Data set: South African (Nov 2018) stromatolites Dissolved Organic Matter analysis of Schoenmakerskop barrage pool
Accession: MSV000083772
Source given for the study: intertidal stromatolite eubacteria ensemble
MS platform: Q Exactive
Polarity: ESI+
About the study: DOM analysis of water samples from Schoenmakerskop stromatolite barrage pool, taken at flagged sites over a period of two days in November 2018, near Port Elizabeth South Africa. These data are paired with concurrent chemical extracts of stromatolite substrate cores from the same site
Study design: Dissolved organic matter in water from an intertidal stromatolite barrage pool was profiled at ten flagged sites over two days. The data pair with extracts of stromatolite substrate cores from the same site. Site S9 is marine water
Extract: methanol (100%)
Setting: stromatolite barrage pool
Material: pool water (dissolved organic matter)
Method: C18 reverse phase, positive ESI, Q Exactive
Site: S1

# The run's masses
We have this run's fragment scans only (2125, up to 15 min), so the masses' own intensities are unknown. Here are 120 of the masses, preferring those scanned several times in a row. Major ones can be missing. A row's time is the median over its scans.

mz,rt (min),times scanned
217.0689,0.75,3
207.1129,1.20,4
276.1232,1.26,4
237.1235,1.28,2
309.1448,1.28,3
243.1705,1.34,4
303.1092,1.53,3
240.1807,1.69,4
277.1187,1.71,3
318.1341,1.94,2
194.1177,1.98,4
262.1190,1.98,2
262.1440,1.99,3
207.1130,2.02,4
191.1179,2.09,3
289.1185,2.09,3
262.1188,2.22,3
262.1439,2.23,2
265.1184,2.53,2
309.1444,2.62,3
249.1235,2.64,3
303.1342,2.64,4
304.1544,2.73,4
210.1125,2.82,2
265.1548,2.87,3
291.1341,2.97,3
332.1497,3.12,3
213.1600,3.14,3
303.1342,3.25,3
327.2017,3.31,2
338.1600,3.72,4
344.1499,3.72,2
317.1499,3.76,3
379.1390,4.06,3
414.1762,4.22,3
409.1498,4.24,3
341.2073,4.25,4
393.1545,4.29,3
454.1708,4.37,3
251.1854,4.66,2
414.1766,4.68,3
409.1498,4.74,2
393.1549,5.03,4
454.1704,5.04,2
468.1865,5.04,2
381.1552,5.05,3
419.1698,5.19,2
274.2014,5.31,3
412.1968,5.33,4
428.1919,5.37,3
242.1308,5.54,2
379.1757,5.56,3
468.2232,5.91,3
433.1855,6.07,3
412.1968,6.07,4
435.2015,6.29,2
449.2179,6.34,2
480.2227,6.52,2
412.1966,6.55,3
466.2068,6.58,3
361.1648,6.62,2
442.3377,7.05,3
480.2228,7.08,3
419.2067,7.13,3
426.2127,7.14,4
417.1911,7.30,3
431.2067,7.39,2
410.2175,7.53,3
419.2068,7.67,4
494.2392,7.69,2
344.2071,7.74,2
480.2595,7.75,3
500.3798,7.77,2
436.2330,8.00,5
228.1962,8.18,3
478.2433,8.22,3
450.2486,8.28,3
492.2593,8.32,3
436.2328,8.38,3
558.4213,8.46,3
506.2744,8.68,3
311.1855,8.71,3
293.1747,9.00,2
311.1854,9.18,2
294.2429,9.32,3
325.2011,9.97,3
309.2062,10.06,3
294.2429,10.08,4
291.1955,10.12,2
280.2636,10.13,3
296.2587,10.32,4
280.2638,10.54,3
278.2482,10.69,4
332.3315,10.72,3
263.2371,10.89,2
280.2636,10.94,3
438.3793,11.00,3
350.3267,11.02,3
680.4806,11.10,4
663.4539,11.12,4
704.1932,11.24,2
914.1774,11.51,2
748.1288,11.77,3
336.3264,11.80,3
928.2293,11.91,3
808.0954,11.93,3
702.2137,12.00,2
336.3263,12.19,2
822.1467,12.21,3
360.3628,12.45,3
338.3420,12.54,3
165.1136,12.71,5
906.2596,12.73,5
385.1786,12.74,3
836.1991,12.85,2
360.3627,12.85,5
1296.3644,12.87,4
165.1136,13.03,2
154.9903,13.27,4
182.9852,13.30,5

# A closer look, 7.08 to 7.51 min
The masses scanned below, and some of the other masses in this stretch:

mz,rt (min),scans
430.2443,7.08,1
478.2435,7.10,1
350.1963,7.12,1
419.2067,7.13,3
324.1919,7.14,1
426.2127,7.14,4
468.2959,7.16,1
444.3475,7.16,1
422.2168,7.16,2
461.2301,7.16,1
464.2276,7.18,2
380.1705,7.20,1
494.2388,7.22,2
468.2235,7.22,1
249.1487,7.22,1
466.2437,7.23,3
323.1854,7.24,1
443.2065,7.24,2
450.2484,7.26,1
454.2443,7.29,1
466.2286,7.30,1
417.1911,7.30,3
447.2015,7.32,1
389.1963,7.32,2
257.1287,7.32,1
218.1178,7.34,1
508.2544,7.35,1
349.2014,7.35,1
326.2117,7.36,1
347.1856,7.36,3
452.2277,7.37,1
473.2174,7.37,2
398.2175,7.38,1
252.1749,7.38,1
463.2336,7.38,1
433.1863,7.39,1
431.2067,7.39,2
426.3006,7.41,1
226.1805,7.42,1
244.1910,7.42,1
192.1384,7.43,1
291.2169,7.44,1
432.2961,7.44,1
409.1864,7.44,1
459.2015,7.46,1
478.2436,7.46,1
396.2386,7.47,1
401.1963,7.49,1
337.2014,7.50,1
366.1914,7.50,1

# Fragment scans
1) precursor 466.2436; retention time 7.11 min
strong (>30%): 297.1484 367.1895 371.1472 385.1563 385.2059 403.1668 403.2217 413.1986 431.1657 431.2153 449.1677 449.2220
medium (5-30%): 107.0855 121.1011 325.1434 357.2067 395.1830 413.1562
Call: Ion C24H36NO8+, likely [M+NH4]+ of C24H32O8; structure open.

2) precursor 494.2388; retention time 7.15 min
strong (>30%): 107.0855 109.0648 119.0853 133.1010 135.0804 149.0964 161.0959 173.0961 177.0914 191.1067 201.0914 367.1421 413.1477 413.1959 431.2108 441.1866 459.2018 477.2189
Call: Ion C25H36NO9+, likely [M+NH4]+ of C25H32O9; structure open.
Peaks:
  m/z 107.0855 C8H11+
  m/z 109.0648 C7H9O+
  m/z 119.0853 C9H11+
  m/z 133.1010 C10H13+
  m/z 135.0804 C9H11O+
  m/z 149.0964 C10H13O+
  m/z 161.0959 C11H13O+
  m/z 173.0961 C12H13O+
  m/z 177.0914 C11H13O2+
  m/z 191.1067 C12H15O2+
  m/z 201.0914 C13H13O2+
  m/z 413.1959 C24H29O6+
  m/z 459.2018 C25H31O8+ (loss of H2O + NH3)

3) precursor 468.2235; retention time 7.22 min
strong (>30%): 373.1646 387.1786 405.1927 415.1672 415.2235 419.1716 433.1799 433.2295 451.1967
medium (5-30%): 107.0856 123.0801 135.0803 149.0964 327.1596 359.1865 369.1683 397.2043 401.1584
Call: Ion C23H34NO9+, likely [M+NH4]+ of C23H30O9; structure open.
Peaks:
  m/z 107.0856 C8H11+
  m/z 123.0801 C8H11O+
  m/z 135.0803 C9H11O+
  m/z 149.0964 C10H13O+
  m/z 327.1596 C20H23O4+
  m/z 373.1646 C21H25O6+
  m/z 401.1584 C22H25O7+
  m/z 451.1967 C23H31O9+ (loss of NH3)

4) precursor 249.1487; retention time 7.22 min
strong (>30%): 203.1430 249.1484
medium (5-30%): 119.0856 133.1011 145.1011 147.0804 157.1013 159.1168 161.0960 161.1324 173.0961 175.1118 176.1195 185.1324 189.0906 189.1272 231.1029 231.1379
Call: Ion C15H21O3+, likely [M+H]+ of C15H20O3; structure open. Class: Prenol lipids.
Peaks:
  m/z 119.0856 C9H11+
  m/z 133.1011 C10H13+
  m/z 145.1011 C11H13+
  m/z 147.0804 C10H11O+
  m/z 157.1013 C12H13+ (loss of C3H8O3)
  m/z 159.1168 C12H15+ (loss of C3H6O3)
  m/z 161.0960 C11H13O+ (loss of C4H8O2)
  m/z 161.1324 C12H17+ (loss of C3H4O3)
  m/z 173.0961 C12H13O+ (loss of C3H8O2)
  m/z 175.1118 C12H15O+ (loss of C3H6O2)
  m/z 176.1195 C12H16O+•
  m/z 185.1324 C14H17+ (loss of CH2O2 + H2O)
  m/z 189.0906 C12H13O2+ (loss of C3H8O)
  m/z 189.1272 C13H17O+ (loss of C2H4O2)
  m/z 203.1430 C14H19O+ (loss of CH2O2)
  m/z 231.1379 C15H19O2+ (loss of H2O)
  m/z 249.1484 precursor
Chance of each structure for C15H20O3 [M+H]+:
  0.11 Terrecyclic Acid, C=C1C(=O)CC2C3CCC(C(=O)O)C12CC3(C)C
  0.07 CC1=C2CC3OC3(C)C2CC2C(C1)OC(=O)C2C
  0.82 other

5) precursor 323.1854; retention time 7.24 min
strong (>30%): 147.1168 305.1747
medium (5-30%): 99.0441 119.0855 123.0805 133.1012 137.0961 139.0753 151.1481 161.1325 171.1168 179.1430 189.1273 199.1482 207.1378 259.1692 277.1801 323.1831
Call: Ion C18H27O5+, likely [M+H]+ of C18H26O5; structure open.
Peaks:
  m/z 99.0441 C5H7O2+
  m/z 119.0855 C9H11+
  m/z 123.0805 C8H11O+
  m/z 133.1012 C10H13+
  m/z 137.0961 C9H13O+
  m/z 139.0753 C8H11O2+
  m/z 147.1168 C11H15+
  m/z 151.1481 C11H19+
  m/z 161.1325 C12H17+
  m/z 171.1168 C13H15+
  m/z 179.1430 C12H19O+
  m/z 189.1273 C13H17O+
  m/z 199.1482 C15H19+
  m/z 207.1378 C13H19O2+
  m/z 259.1692 C17H23O2+ (loss of CH2O2 + H2O)
  m/z 277.1801 C17H25O3+ (loss of CH2O2)
  m/z 305.1747 C18H25O4+ (loss of H2O)
  m/z 323.1831 precursor

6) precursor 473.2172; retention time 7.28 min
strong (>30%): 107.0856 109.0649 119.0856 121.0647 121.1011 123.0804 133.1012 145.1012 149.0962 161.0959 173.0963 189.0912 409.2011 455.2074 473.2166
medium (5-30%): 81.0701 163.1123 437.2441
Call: Composition C26H33O8+; not identified further.
Peaks:
  m/z 81.0701 C6H9+
  m/z 107.0856 C8H11+
  m/z 109.0649 C7H9O+
  m/z 119.0856 C9H11+
  m/z 121.0647 C8H9O+
  m/z 121.1011 C9H13+
  m/z 123.0804 C8H11O+
  m/z 133.1012 C10H13+
  m/z 145.1012 C11H13+
  m/z 149.0962 C10H13O+
  m/z 161.0959 C11H13O+
  m/z 163.1123 C11H15O+
  m/z 173.0963 C12H13O+
  m/z 189.0912 C12H13O2+
  m/z 409.2011 C25H29O5+ (loss of CH2O2 + H2O)
  m/z 455.2074 C26H31O7+ (loss of H2O)
  m/z 473.2166 precursor

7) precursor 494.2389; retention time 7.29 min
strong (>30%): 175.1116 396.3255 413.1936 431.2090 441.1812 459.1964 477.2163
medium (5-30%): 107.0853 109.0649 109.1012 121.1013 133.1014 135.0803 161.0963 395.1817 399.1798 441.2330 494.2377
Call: Ion C25H36NO9+, likely [M+NH4]+ of C25H32O9; structure open.
Peaks:
  m/z 107.0853 C8H11+
  m/z 109.0649 C7H9O+
  m/z 109.1012 C8H13+
  m/z 121.1013 C9H13+
  m/z 133.1014 C10H13+
  m/z 135.0803 C9H11O+
  m/z 161.0963 C11H13O+
  m/z 175.1116 C12H15O+
  m/z 399.1798 C23H27O6+
  m/z 494.2377 precursor

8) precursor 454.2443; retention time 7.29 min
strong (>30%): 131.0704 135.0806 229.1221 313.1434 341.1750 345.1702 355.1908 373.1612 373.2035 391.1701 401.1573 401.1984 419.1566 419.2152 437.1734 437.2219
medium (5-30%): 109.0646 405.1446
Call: Ion C23H36NO8+, likely [M+NH4]+ of C23H32O8; structure open.
Peaks:
  m/z 109.0646 C7H9O+
  m/z 131.0704 C6H11O3+
  m/z 135.0806 C9H11O+
  m/z 229.1221 C15H17O2+
  m/z 341.1750 C21H25O4+
  m/z 345.1702 C20H25O5+
  m/z 355.1908 C22H27O4+

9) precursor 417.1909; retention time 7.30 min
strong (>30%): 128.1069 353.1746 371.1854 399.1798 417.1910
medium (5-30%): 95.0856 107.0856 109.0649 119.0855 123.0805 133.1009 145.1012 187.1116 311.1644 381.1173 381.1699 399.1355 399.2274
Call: Composition C23H29O7+; not identified further.
Peaks:
  m/z 95.0856 C7H11+
  m/z 107.0856 C8H11+
  m/z 109.0649 C7H9O+
  m/z 119.0855 C9H11+
  m/z 123.0805 C8H11O+
  m/z 133.1009 C10H13+
  m/z 145.1012 C11H13+
  m/z 187.1116 C13H15O+
  m/z 311.1644 C20H23O3+
  m/z 353.1746 C22H25O4+ (loss of CH2O2 + H2O)
  m/z 371.1854 C22H27O5+ (loss of CH2O2)
  m/z 381.1699 C23H25O5+ (loss of 2 H2O)
  m/z 399.1798 C23H27O6+ (loss of H2O)
  m/z 417.1910 precursor

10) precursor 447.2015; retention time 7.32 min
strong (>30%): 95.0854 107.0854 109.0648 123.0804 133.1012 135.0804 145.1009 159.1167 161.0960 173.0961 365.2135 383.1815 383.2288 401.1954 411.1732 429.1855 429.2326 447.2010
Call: Composition C24H31O8+; not identified further.
Peaks:
  m/z 95.0854 C7H11+
  m/z 107.0854 C8H11+
  m/z 109.0648 C7H9O+
  m/z 123.0804 C8H11O+
  m/z 133.1012 C10H13+
  m/z 135.0804 C9H11O+
  m/z 145.1009 C11H13+
  m/z 159.1167 C12H15+
  m/z 161.0960 C11H13O+
  m/z 173.0961 C12H13O+
  m/z 401.1954 C23H29O6+ (loss of CH2O2)
  m/z 447.2010 precursor

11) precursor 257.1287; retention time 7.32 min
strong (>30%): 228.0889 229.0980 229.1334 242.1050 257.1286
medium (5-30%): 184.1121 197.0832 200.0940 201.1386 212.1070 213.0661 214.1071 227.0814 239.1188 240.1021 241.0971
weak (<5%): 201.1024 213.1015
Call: Composition C15H17N2O2+; not identified further.
Peaks:
  m/z 184.1121 C13H14N+ (loss of C2H3NO2)
  m/z 197.0832 C13H11NO+•
  m/z 200.0940 C12H12N2O+•
  m/z 201.1024 C12H13N2O+ (loss of C3H4O)
  m/z 201.1386 C13H17N2+ (loss of C2O2)
  m/z 212.1070 C14H14NO+ (loss of CH3NO)
  m/z 213.0661 C12H9N2O2+ (loss of C3H8)
  m/z 213.1015 C13H13N2O+ (loss of C2H4O)
  m/z 227.0814 C13H11N2O2+ (loss of C2H6)
  m/z 228.0889 C13H12N2O2+•
  m/z 229.0980 C13H13N2O2+ (loss of C2H4)
  m/z 229.1334 C14H17N2O+ (loss of CO)
  m/z 239.1188 C15H15N2O+ (loss of H2O)
  m/z 240.1021 C15H14NO2+ (loss of NH3)
  m/z 241.0971 C14H13N2O2+ (loss of CH4)
  m/z 242.1050 C14H14N2O2+•
  m/z 257.1286 precursor

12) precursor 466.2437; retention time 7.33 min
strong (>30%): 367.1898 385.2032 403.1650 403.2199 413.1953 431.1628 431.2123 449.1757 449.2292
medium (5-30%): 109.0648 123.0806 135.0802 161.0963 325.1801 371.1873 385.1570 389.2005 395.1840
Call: Composition C24H36NO8+; not identified further.
Peaks:
  m/z 109.0648 C7H9O+
  m/z 123.0806 C8H11O+
  m/z 135.0802 C9H11O+
  m/z 161.0963 C11H13O+
  m/z 325.1801 C21H25O3+
  m/z 367.1898 C23H27O4+
  m/z 395.1840 C24H27O5+
  m/z 403.2199 C19H33NO8+•
  m/z 413.1953 C24H29O6+ (loss of 2 H2O + NH3)

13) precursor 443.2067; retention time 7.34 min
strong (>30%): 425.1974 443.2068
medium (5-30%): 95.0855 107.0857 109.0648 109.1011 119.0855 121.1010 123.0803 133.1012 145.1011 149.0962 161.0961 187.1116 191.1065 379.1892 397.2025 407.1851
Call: Ion C25H31O7+, likely [M+H]+ of C25H30O7; structure open.
Peaks:
  m/z 95.0855 C7H11+
  m/z 107.0857 C8H11+
  m/z 109.0648 C7H9O+
  m/z 109.1011 C8H13+
  m/z 119.0855 C9H11+
  m/z 121.1010 C9H13+
  m/z 123.0803 C8H11O+
  m/z 133.1012 C10H13+
  m/z 145.1011 C11H13+
  m/z 149.0962 C10H13O+
  m/z 161.0961 C11H13O+
  m/z 187.1116 C13H15O+
  m/z 191.1065 C12H15O2+
  m/z 379.1892 C24H27O4+ (loss of CH2O2 + H2O)
  m/z 407.1851 C25H27O5+ (loss of 2 H2O)
  m/z 443.2068 precursor

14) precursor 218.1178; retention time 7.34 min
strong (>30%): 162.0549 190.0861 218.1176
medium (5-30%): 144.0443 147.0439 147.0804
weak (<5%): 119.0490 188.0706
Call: Ion C13H16NO2+, likely [M+H]+ of C13H15NO2; structure open.
Peaks:
  m/z 144.0443 C9H6NO+ (loss of C4H10O)
  m/z 147.0439 C9H7O2+ (loss of C4H9N)
  m/z 147.0804 C10H11O+ (loss of C3H5NO)
  m/z 162.0549 C9H8NO2+ (loss of C4H8)
  m/z 190.0861 C11H12NO2+ (loss of C2H4)
  m/z 218.1176 precursor
Chance of each structure for C13H15NO2 [M+H]+:
  0.22 2,4-diethoxyquinoline, CCOc1cc(OCC)c2ccccc2n1
  0.78 other

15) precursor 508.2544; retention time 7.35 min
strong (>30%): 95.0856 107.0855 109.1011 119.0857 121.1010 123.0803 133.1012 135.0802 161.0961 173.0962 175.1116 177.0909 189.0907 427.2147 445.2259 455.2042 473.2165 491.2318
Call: Ion C26H38NO9+, likely [M+NH4]+ of C26H34O9; structure open.
Peaks:
  m/z 95.0856 C7H11+
  m/z 107.0855 C8H11+
  m/z 109.1011 C8H13+
  m/z 119.0857 C9H11+
  m/z 121.1010 C9H13+
  m/z 123.0803 C8H11O+
  m/z 133.1012 C10H13+
  m/z 135.0802 C9H11O+
  m/z 161.0961 C11H13O+
  m/z 173.0962 C12H13O+
  m/z 175.1116 C12H15O+
  m/z 177.0909 C11H13O2+
  m/z 189.0907 C12H13O2+
  m/z 473.2165 C26H33O8+ (loss of H2O + NH3)

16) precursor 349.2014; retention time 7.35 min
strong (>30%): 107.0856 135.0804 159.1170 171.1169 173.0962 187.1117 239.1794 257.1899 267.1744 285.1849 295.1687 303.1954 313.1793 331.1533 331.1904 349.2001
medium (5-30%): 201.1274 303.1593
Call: Ion C20H29O5+, likely [M+H]+ of C20H28O5; structure open.
Peaks:
  m/z 107.0856 C8H11+
  m/z 135.0804 C9H11O+
  m/z 159.1170 C12H15+
  m/z 171.1169 C13H15+
  m/z 173.0962 C12H13O+
  m/z 187.1117 C13H15O+
  m/z 201.1274 C14H17O+
  m/z 239.1794 C18H23+
  m/z 257.1899 C18H25O+ (loss of C2H4O4)
  m/z 267.1744 C19H23O+
  m/z 285.1849 C19H25O2+ (loss of CH2O2 + H2O)
  m/z 295.1687 C20H23O2+ (loss of 3 H2O)
  m/z 303.1593 C18H23O4+ (loss of C2H6O)
  m/z 303.1954 C19H27O3+ (loss of CH2O2)
  m/z 313.1793 C20H25O3+ (loss of 2 H2O)
  m/z 331.1904 C20H27O4+ (loss of H2O)
  m/z 349.2001 precursor

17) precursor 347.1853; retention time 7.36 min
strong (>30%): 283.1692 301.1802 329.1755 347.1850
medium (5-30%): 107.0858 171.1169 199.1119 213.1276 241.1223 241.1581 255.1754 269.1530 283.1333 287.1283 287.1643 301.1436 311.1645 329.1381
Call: Composition C20H27O5+; not identified further.
Peaks:
  m/z 107.0858 C8H11+
  m/z 171.1169 C13H15+
  m/z 199.1119 C14H15O+
  m/z 213.1276 C15H17O+
  m/z 241.1223 C16H17O2+
  m/z 241.1581 C17H21O+
  m/z 269.1530 C18H21O2+ (loss of C2H6O3)
  m/z 283.1333 C18H19O3+
  m/z 283.1692 C19H23O2+ (loss of CH2O2 + H2O)
  m/z 287.1283 C17H19O4+ (loss of C3H8O)
  m/z 287.1643 C18H23O3+ (loss of C2H4O2)
  m/z 301.1436 C18H21O4+ (loss of C2H6O)
  m/z 301.1802 C19H25O3+ (loss of CH2O2)
  m/z 311.1645 C20H23O3+ (loss of 2 H2O)
  m/z 329.1755 C20H25O4+ (loss of H2O)
  m/z 347.1850 precursor

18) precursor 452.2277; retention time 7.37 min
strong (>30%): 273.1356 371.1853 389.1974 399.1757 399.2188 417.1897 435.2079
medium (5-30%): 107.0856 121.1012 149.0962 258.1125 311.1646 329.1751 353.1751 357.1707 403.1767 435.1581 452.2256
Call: Composition C23H34NO8+; not identified further.
Peaks:
  m/z 107.0856 C8H11+
  m/z 121.1012 C9H13+
  m/z 149.0962 C10H13O+
  m/z 258.1125 C15H16NO3+
  m/z 273.1356 C16H19NO3+•
  m/z 311.1646 C20H23O3+
  m/z 329.1751 C20H25O4+
  m/z 353.1751 C22H25O4+
  m/z 357.1707 C21H25O5+
  m/z 371.1853 C22H27O5+
  m/z 417.1897 C23H29O7+ (loss of H2O + NH3)
  m/z 452.2256 precursor

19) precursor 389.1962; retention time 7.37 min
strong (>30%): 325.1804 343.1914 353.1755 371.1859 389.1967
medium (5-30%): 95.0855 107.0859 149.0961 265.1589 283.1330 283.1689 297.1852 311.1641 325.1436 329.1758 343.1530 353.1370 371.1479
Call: Composition C22H29O6+; not identified further.
Peaks:
  m/z 95.0855 C7H11+
  m/z 107.0859 C8H11+
  m/z 149.0961 C10H13O+
  m/z 265.1589 C19H21O+
  m/z 283.1330 C18H19O3+
  m/z 283.1689 C19H23O2+
  m/z 297.1852 C20H25O2+ (loss of C2H4O4)
  m/z 311.1641 C20H23O3+ (loss of C2H6O3)
  m/z 325.1436 C20H21O4+
  m/z 325.1804 C21H25O3+ (loss of CH2O2 + H2O)
  m/z 329.1758 C20H25O4+ (loss of C2H4O2)
  m/z 343.1530 C20H23O5+ (loss of C2H6O)
  m/z 343.1914 C21H27O4+ (loss of CH2O2)
  m/z 353.1755 C22H25O4+ (loss of 2 H2O)
  m/z 371.1859 C22H27O5+ (loss of H2O)
  m/z 389.1967 precursor

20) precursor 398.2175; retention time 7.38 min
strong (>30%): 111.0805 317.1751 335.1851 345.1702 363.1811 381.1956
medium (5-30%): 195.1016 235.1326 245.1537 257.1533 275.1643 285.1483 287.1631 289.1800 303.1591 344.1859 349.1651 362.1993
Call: Ion C20H32NO7+, likely [M+NH4]+ of C20H28O7; structure open.
Peaks:
  m/z 111.0805 C7H11O+
  m/z 195.1016 C11H15O3+
  m/z 235.1326 C14H19O3+
  m/z 245.1537 C16H21O2+
  m/z 257.1533 C17H21O2+
  m/z 275.1643 C17H23O3+
  m/z 285.1483 C18H21O3+
  m/z 289.1800 C18H25O3+
  m/z 303.1591 C18H23O4+
  m/z 317.1751 C19H25O4+
  m/z 335.1851 C19H27O5+ (loss of CH5NO2)
  m/z 344.1859 C20H26NO4+ (loss of 3 H2O)
  m/z 345.1702 C20H25O5+ (loss of 2 H2O + NH3)
  m/z 349.1651 C19H25O6+
  m/z 363.1811 C20H27O6+ (loss of H2O + NH3)

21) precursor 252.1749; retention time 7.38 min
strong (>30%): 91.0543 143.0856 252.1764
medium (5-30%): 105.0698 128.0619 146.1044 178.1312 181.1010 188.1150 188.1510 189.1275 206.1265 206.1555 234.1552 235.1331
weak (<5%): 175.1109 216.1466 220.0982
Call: Candidate ion formulas, none certain: C18H22N+ 0.90. If right, neutral C18H21N, [M+H]+. Under C18H22N+: fragment formulas: 181.1010 C14H13+, 143.0856 C11H11+, 105.0698 C8H9+, 91.0543 C7H7+.

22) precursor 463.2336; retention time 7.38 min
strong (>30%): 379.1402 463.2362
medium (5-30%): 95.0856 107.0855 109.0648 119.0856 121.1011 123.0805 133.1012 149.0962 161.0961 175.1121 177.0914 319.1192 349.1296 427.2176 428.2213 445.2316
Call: Fragments with one fitting formula: 149.0962 C10H13O+, 133.1012 C10H13+, 123.0805 C8H11O+, 121.1011 C9H13+, 119.0856 C9H11+, 109.0648 C7H9O+, 107.0855 C8H11+, 95.0856 C7H11+.

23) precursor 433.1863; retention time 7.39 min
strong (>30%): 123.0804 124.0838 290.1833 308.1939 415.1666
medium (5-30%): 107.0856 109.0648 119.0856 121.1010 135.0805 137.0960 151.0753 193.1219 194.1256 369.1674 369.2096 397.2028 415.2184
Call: Ion formula probably C23H29O8+.
Peaks:
  m/z 107.0856 C8H11+
  m/z 109.0648 C7H9O+
  m/z 119.0856 C9H11+
  m/z 121.1010 C9H13+
  m/z 123.0804 C8H11O+
  m/z 135.0805 C9H11O+
  m/z 137.0960 C9H13O+
  m/z 151.0753 C9H11O2+
  m/z 193.1219 C12H17O2+

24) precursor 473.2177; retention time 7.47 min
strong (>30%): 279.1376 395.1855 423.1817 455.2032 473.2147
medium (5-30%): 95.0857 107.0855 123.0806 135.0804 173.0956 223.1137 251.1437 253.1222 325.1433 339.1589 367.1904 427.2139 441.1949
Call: Comes out with scan 15, and together they fit one molecule, C26H34O9, as [M+NH4]+ there and [M+H-H2O]+ here. So this ion is probably C26H33O8+.
Peaks:
  m/z 95.0857 C7H11+
  m/z 107.0855 C8H11+
  m/z 123.0806 C8H11O+
  m/z 135.0804 C9H11O+
  m/z 173.0956 C12H13O+
  m/z 251.1437 C18H19O+
  m/z 253.1222 C17H17O2+
  m/z 279.1376 C19H19O2+
  m/z 325.1433 C20H21O4+
  m/z 339.1589 C21H23O4+
  m/z 367.1904 C23H27O4+
  m/z 395.1855 C24H27O5+ (loss of C2H6O3)
  m/z 473.2147 precursor

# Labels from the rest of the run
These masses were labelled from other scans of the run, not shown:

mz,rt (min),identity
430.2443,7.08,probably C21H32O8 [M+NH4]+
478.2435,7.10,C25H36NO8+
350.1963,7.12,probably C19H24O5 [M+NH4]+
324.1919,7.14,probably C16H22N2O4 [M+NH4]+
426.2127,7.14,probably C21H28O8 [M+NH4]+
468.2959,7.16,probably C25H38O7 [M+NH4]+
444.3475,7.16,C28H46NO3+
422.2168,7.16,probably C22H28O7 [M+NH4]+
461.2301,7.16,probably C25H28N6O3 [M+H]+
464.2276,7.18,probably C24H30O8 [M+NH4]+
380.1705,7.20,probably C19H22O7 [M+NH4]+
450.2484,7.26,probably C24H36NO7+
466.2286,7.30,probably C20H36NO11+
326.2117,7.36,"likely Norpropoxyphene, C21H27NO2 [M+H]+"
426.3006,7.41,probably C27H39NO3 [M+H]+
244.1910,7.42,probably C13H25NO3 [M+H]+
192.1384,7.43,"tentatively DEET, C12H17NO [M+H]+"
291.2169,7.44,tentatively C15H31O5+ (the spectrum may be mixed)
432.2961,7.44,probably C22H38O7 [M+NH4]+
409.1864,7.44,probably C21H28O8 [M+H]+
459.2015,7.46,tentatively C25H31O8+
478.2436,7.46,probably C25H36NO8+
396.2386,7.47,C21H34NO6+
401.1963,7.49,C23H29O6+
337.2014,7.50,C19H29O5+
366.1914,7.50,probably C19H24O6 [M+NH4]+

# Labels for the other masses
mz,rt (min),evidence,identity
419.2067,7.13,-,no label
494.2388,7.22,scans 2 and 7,probably C25H32O9 [M+NH4]+
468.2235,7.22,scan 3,probably C23H30O9 [M+NH4]+
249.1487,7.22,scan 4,probably C15H20O3 [M+H]+
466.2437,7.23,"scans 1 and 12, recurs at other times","probably C24H32O8 [M+NH4]+ (perhaps background, or a peak's tail)"
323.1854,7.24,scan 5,probably C18H26O5 [M+H]+
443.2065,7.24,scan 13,probably C25H30O7 [M+H]+
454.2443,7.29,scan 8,probably C23H32O8 [M+NH4]+
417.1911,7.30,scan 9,C23H29O7+
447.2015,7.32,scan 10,C24H31O8+
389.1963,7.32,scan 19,C22H29O6+
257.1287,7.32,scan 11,C15H17N2O2+
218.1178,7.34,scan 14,probably C13H15NO2 [M+H]+
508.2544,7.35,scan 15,probably C26H34O9 [M+NH4]+
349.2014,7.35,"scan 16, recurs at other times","probably C20H28O5 [M+H]+ (perhaps background, or a peak's tail)"
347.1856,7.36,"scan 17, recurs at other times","C20H27O5+ (perhaps background, or a peak's tail)"
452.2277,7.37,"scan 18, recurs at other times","C23H34NO8+ (perhaps background, or a peak's tail)"
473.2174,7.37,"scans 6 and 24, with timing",probably [M+H-H2O]+ of the molecule that gives 508.2544 (C26H34O9)
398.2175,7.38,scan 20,probably C20H28O7 [M+NH4]+
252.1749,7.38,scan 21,no label
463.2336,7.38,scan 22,no label
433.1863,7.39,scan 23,tentatively C23H29O8+
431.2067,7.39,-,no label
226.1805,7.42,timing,probably [M+H-H2O]+ of the molecule that gives 244.1910 (C13H25NO3)

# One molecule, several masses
- At 7.35 min, 2 masses probably come from one molecule, C26H34O9: 508.2544 [M+NH4]+ and 473.2174 [M+H-H2O]+.
- At 7.42 min, 2 masses probably come from one molecule, C13H25NO3: 244.1910 [M+H]+ and 226.1805 [M+H-H2O]+.